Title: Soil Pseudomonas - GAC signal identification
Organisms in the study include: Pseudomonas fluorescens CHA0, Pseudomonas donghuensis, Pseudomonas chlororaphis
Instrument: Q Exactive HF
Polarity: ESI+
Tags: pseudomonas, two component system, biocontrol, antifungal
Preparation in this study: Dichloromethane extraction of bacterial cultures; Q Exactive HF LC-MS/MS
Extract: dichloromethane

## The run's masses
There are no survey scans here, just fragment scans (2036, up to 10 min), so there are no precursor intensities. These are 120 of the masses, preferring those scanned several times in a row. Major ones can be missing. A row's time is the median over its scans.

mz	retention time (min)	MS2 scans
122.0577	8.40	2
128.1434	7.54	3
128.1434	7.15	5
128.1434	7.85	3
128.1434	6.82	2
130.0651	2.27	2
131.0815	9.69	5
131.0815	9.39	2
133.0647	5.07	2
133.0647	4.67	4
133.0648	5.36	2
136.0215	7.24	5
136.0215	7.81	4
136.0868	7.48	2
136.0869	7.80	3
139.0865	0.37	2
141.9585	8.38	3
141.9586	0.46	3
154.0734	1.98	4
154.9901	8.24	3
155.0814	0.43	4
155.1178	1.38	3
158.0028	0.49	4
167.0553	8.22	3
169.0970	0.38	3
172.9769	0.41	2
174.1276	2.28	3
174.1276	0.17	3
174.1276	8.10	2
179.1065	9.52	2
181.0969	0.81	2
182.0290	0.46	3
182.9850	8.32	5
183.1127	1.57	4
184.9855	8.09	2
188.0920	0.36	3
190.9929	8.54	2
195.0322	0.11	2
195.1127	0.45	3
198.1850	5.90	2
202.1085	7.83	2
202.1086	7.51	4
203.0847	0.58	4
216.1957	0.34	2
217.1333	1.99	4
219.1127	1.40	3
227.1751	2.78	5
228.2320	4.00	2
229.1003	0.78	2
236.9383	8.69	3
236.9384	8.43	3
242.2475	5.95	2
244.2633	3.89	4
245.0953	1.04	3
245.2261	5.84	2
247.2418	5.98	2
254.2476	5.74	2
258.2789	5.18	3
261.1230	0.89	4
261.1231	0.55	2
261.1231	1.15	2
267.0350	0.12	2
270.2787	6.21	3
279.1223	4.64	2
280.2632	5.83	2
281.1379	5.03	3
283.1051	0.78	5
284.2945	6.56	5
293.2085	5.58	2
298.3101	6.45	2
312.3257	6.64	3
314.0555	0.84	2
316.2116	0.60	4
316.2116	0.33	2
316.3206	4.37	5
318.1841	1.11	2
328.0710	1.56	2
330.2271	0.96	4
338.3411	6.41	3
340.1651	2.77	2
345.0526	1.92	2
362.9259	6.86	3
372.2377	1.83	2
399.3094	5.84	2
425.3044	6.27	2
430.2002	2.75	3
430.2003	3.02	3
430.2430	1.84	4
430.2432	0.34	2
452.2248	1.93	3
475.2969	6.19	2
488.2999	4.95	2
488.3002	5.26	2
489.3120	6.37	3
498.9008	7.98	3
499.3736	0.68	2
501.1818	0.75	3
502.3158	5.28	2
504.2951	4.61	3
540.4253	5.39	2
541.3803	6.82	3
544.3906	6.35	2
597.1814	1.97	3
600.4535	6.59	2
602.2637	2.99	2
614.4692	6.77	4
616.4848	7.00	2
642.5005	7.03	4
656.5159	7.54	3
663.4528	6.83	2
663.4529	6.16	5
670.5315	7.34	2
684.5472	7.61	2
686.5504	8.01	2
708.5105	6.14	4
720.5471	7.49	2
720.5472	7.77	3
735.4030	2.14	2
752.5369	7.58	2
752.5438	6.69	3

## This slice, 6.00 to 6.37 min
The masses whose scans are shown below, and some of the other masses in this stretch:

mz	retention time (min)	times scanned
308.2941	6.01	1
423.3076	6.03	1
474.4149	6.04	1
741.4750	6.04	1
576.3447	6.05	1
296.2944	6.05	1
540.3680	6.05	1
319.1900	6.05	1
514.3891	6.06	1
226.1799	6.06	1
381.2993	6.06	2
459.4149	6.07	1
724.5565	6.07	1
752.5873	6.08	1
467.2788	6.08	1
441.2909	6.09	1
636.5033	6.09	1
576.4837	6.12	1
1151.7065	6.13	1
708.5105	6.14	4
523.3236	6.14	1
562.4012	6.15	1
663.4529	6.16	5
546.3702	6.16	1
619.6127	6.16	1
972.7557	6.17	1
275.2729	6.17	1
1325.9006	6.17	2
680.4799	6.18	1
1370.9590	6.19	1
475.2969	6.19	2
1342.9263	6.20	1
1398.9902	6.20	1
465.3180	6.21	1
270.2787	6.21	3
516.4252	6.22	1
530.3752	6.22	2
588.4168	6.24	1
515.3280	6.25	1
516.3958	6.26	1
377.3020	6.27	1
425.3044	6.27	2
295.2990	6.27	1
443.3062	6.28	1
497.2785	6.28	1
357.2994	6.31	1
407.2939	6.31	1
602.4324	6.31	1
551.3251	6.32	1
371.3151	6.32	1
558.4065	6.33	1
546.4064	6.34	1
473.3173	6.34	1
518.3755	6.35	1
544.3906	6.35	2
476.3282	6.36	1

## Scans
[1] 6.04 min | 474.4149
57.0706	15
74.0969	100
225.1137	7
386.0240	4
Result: Best ion formula, uncertain: C27H56NO5+. This scan alone may not settle the call. Estimated probability 0.70.
Peak formulas, by exact mass: 57.0706 = C4H9+

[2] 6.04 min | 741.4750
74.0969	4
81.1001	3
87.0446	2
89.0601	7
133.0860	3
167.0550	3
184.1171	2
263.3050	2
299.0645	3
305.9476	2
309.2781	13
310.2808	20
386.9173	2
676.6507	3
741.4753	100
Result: Fragments with one fitting formula: 133.0860 C6H13O3+, 89.0601 C4H9O2+, 87.0446 C4H7O2+, 74.0969 C4H12N+. Possible markers: 133.0860 (polyethylene glycol unit), 89.0601 (polyethylene glycol unit). No confident formula. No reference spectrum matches.

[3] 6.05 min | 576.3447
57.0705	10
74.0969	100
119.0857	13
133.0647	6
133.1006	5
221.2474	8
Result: Fragments with one fitting formula: 133.0647 C9H9O+, 119.0857 C9H11+, 74.0969 C4H12N+. Ranked ion formulas (unconfirmed): C32H51NO6P+ 0.29. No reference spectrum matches.

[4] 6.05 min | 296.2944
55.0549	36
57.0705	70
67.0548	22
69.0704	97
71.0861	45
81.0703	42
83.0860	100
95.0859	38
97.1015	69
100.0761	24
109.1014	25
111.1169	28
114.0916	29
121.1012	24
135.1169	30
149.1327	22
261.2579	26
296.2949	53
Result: The ion is C19H38NO+. Estimated probability 1.00. Class: Fatty Acyls.
Peak formulas, by exact mass: 55.0549 = C4H7+ | 57.0705 = C4H9+ | 67.0548 = C5H7+ | 69.0704 = C5H9+ | 71.0861 = C5H11+ | 81.0703 = C6H9+ | 83.0860 = C6H11+ | 95.0859 = C7H11+ | 97.1015 = C7H13+ | 100.0761 = C5H10NO+ | 109.1014 = C8H13+ | 111.1169 = C8H15+ | 114.0916 = C6H12NO+ | 121.1012 = C9H13+ | 135.1169 = C10H15+ | 149.1327 = C11H17+ | 261.2579 = C19H33+ (H2O + NH3 lost) | 296.2949 = precursor

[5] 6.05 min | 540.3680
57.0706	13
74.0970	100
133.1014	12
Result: Ranked ion formulas (unconfirmed): C33H50NO5+ 0.79. If right, neutral C33H49NO5, [M+H]+. If C33H50NO5+: assigned product ions: 133.1014 C10H13+, 74.0970 C4H12N+, 57.0706 C4H9+. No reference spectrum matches.

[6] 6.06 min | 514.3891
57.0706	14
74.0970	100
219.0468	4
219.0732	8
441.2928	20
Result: Fragments with one fitting formula: 74.0970 C4H12N+. Ranked ion formulas (unconfirmed): C32H52NO4+ 0.24. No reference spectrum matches.

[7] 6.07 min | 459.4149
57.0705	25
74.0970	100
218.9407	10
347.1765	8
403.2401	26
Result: Fragments with one fitting formula: 74.0970 C4H12N+. Ranked ion formulas (unconfirmed): C26H55N2O4+ 0.14. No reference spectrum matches.

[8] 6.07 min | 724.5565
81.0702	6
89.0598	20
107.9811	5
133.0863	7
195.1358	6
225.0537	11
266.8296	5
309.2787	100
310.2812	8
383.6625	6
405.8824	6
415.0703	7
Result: Fragments with one fitting formula: 133.0863 C6H13O3+, 89.0598 C4H9O2+, 81.0702 C6H9+. Possible markers: 89.0598 (polyethylene glycol unit). No confident formula. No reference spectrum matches.

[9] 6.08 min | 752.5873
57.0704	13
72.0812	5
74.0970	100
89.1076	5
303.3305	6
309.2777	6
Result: Fragments with one fitting formula: 74.0970 C4H12N+, 57.0704 C4H9+. No confident formula. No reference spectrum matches.

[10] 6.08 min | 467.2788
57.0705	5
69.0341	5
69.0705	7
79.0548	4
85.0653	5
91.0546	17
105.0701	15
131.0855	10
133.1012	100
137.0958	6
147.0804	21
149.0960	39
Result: The ion is C29H39O5+. Estimated probability 0.99.
Peak formulas, by exact mass: 57.0705 = C4H9+ | 69.0341 = C4H5O+ | 69.0705 = C5H9+ | 79.0548 = C6H7+ | 85.0653 = C5H9O+ | 91.0546 = C7H7+ | 105.0701 = C8H9+ | 131.0855 = C10H11+ | 133.1012 = C10H13+ | 137.0958 = C9H13O+ | 147.0804 = C10H11O+ | 149.0960 = C10H13O+

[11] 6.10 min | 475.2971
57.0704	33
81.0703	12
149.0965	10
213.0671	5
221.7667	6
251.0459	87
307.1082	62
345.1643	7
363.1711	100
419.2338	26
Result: The ion is C28H44O4P+.

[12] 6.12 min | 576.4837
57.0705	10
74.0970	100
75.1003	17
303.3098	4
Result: Fragments with one fitting formula: 74.0970 C4H12N+. Ranked ion formulas (unconfirmed): C32H66NO7+ 0.33. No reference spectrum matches.

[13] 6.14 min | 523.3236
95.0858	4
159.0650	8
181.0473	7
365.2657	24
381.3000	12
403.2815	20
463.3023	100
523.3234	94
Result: The ion is C27H48NaO8+.

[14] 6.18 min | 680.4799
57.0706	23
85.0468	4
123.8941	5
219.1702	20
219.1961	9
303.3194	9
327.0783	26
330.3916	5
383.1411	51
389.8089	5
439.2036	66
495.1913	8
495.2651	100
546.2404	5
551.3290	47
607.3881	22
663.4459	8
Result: The ion is C42H67NO4P+. Estimated probability 0.94. Class: Organic phosphoric acids and derivatives.
Peak formulas, by exact mass: 57.0706 = C4H9+ | 327.0783 = C18H16O4P+ | 383.1411 = C22H24O4P+ | 439.2036 = C26H32O4P+ | 551.3290 = C34H48O4P+

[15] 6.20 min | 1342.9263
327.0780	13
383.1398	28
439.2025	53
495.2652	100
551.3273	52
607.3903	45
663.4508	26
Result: Likely Tris(2,4-di-tert-butylphenyl)phosphate, CC(C)(C)c1ccc(OP(=O)(Oc2ccc(C(C)(C)C)cc2C(C)(C)C)Oc2ccc(C(C)(C)C)cc2C(C)(C)C)c(C(C)(C)C)c1 (C42H63O4P, [2M+NH4]+). Estimated probability 0.80. Class: Organic phosphoric acids and derivatives. Another ion of the same compound would help confirm this.
Peak formulas, by exact mass: 327.0780 = C18H16O4P+ | 383.1398 = C15H29O7P2+ | 439.2025 = C19H37O7P2+ | 495.2652 = C23H45O7P2+

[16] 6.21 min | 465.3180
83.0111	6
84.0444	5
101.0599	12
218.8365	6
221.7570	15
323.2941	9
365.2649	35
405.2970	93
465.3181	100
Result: Likely formula C25H46O6 ([M+Na]+, ion C25H46NaO6+).

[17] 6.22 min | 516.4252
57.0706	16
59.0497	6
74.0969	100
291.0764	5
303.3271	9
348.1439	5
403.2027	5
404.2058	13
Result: Fragments with one fitting formula: 74.0969 C4H12N+, 59.0497 C3H7O+. Ranked ion formulas (unconfirmed): C29H58NO6+ 0.18. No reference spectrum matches.

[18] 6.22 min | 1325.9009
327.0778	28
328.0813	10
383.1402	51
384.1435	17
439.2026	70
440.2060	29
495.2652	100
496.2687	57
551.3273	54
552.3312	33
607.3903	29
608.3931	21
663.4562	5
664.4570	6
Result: Elutes with scan 15, and together they fit one molecule, C42H63O4P, as [2M+NH4]+ there and [2M+H]+ here. [2M+H]+ of C42H63O4P; a weak lead is Tris(2,4-di-tert-butylphenyl)phosphate, CC(C)(C)c1ccc(OP(=O)(Oc2ccc(C(C)(C)C)cc2C(C)(C)C)Oc2ccc(C(C)(C)C)cc2C(C)(C)C)c(C(C)(C)C)c1 or something close to it. Another ion of the same compound would help confirm this. Estimated probability 0.57.
Peak formulas, by exact mass: 327.0778 = C18H16O4P+ | 383.1402 = C22H24O4P+ | 439.2026 = C19H37O7P2+

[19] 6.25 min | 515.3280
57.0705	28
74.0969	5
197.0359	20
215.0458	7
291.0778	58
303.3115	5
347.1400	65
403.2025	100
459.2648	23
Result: Likely formula C31H47O4P ([M+H]+, ion C31H48O4P+).

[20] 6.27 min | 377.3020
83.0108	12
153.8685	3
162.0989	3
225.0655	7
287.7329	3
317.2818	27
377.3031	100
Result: Best ion formula, uncertain: C22H42NaO3+. This scan alone may not settle the call. Estimated probability 0.73.
Peak formulas, by exact mass: 83.0108 = C2H4NaO2+ | 317.2818 = C20H38NaO+ (C2H4O2 lost) | 377.3031 = precursor

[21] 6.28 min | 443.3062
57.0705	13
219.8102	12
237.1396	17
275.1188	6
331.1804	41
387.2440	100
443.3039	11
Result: Losses from the precursor: C4H8 to 387.2440. Ranked ion formulas (unconfirmed): C30H39N2O+ 0.16. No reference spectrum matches.

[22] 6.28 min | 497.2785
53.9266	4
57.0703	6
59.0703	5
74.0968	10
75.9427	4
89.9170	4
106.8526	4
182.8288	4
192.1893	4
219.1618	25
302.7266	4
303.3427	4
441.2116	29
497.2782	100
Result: The ion is C28H43NaO4P+. Another ion of the same compound would help confirm this.

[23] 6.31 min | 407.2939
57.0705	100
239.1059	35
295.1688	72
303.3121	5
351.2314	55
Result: Best ion formula, uncertain: C28H39O2+. Estimated probability 0.71.
Peak formulas, by exact mass: 57.0705 = C4H9+ | 295.1688 = C20H23O2+ | 351.2314 = C24H31O2+ (C4H8 lost)
Candidates for C28H38O2 [M+H]+, with the chance of each: CC(C)(C)c1cc2c(c(-c3c(O)c(C(C)(C)C)cc4c3CCCC4)c1O)CCCC2, p=0.26 | CC(C)=CC1=CC(=C2C=C(C(C)(C)C)C(=O)C(C(C)(C)C)=C2)C=C(C(C)(C)C)C1=O, p=0.05 | CC(C)C1=CC(=C=C2C=C(C(C)(C)C)C(=O)C(C(C)(C)C)=C2)C=C(C(C)(C)C)C1=O (in silico), p=0.03 | other, p=0.66

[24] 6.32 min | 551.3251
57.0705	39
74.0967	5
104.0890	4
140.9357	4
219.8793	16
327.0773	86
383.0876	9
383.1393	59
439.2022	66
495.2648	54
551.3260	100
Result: Losses from the precursor: C4H8 to 495.2648. Fragments with one fitting formula: 74.0967 C4H12N+. No confident formula. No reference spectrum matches.

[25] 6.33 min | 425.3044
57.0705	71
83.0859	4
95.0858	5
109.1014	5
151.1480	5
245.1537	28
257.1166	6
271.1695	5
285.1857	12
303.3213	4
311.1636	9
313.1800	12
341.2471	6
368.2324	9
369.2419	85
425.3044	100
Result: The ion is C28H41O3+. Estimated probability 0.92.
Peak formulas, by exact mass: 57.0705 = C4H9+ | 83.0859 = C6H11+ | 95.0858 = C7H11+ | 109.1014 = C8H13+ | 151.1480 = C11H19+ | 245.1537 = C16H21O2+ | 271.1695 = C18H23O2+ | 285.1857 = C19H25O2+ | 313.1800 = C20H25O3+ | 341.2471 = C23H33O2+ (C5H8O lost) | 425.3044 = precursor

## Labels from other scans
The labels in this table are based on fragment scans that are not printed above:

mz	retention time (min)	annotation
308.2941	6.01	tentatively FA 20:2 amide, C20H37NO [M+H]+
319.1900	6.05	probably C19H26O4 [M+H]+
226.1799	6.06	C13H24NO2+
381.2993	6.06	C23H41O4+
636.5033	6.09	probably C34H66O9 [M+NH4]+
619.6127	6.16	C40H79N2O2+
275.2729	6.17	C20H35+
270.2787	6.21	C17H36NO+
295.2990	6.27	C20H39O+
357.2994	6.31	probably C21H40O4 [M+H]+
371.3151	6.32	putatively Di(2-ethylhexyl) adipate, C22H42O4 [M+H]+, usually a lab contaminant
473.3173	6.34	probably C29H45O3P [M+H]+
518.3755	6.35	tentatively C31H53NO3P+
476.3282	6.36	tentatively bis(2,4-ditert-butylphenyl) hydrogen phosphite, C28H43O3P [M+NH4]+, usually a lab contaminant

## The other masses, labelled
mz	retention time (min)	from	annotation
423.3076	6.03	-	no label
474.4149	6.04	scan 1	tentatively C27H56NO5+
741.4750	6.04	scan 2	no label
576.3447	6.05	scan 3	no label
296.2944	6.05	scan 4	C19H38NO+
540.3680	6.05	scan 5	no label
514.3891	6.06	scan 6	no label
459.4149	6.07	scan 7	no label
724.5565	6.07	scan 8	no label
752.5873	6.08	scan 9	no label
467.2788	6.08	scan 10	C29H39O5+
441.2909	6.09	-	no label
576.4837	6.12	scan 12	no label
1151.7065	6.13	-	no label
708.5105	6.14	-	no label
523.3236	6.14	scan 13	probably C27H48NaO8+
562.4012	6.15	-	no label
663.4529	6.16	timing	probably [M+H]+ of the molecule that gives 1342.9263 (likely Tris(2,4-di-tert-butylphenyl)phosphate), usually a lab contaminant
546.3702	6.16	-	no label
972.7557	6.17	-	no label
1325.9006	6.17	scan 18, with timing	probably [2M+H]+ of the molecule that gives 1342.9263 (likely Tris(2,4-di-tert-butylphenyl)phosphate), usually a lab contaminant
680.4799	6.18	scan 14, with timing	probably [M+NH4]+ of the molecule that gives 1342.9263 (likely Tris(2,4-di-tert-butylphenyl)phosphate), usually a lab contaminant
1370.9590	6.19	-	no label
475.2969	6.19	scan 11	probably C28H44O4P+
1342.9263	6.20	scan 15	likely Tris(2,4-di-tert-butylphenyl)phosphate, C42H63O4P [2M+NH4]+, usually a lab contaminant
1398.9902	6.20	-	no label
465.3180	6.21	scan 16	probably C25H46O6 [M+Na]+
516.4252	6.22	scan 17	no label
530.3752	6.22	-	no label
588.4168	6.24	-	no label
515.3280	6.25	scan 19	probably C31H47O4P [M+H]+
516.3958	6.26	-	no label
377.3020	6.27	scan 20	tentatively C22H42NaO3+
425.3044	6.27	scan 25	C28H41O3+
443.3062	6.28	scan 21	no label
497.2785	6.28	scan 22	probably C28H43NaO4P+
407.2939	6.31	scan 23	tentatively C28H39O2+
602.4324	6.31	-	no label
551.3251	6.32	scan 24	no label
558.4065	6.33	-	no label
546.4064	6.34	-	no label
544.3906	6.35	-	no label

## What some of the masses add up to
- At 6.20 min, 4 masses probably come from one molecule, likely Tris(2,4-di-tert-butylphenyl)phosphate (C42H63O4P), usually a lab contaminant: 1342.9263 [2M+NH4]+, 663.4529 [M+H]+, 680.4799 [M+NH4]+ and 1325.9006 [2M+H]+.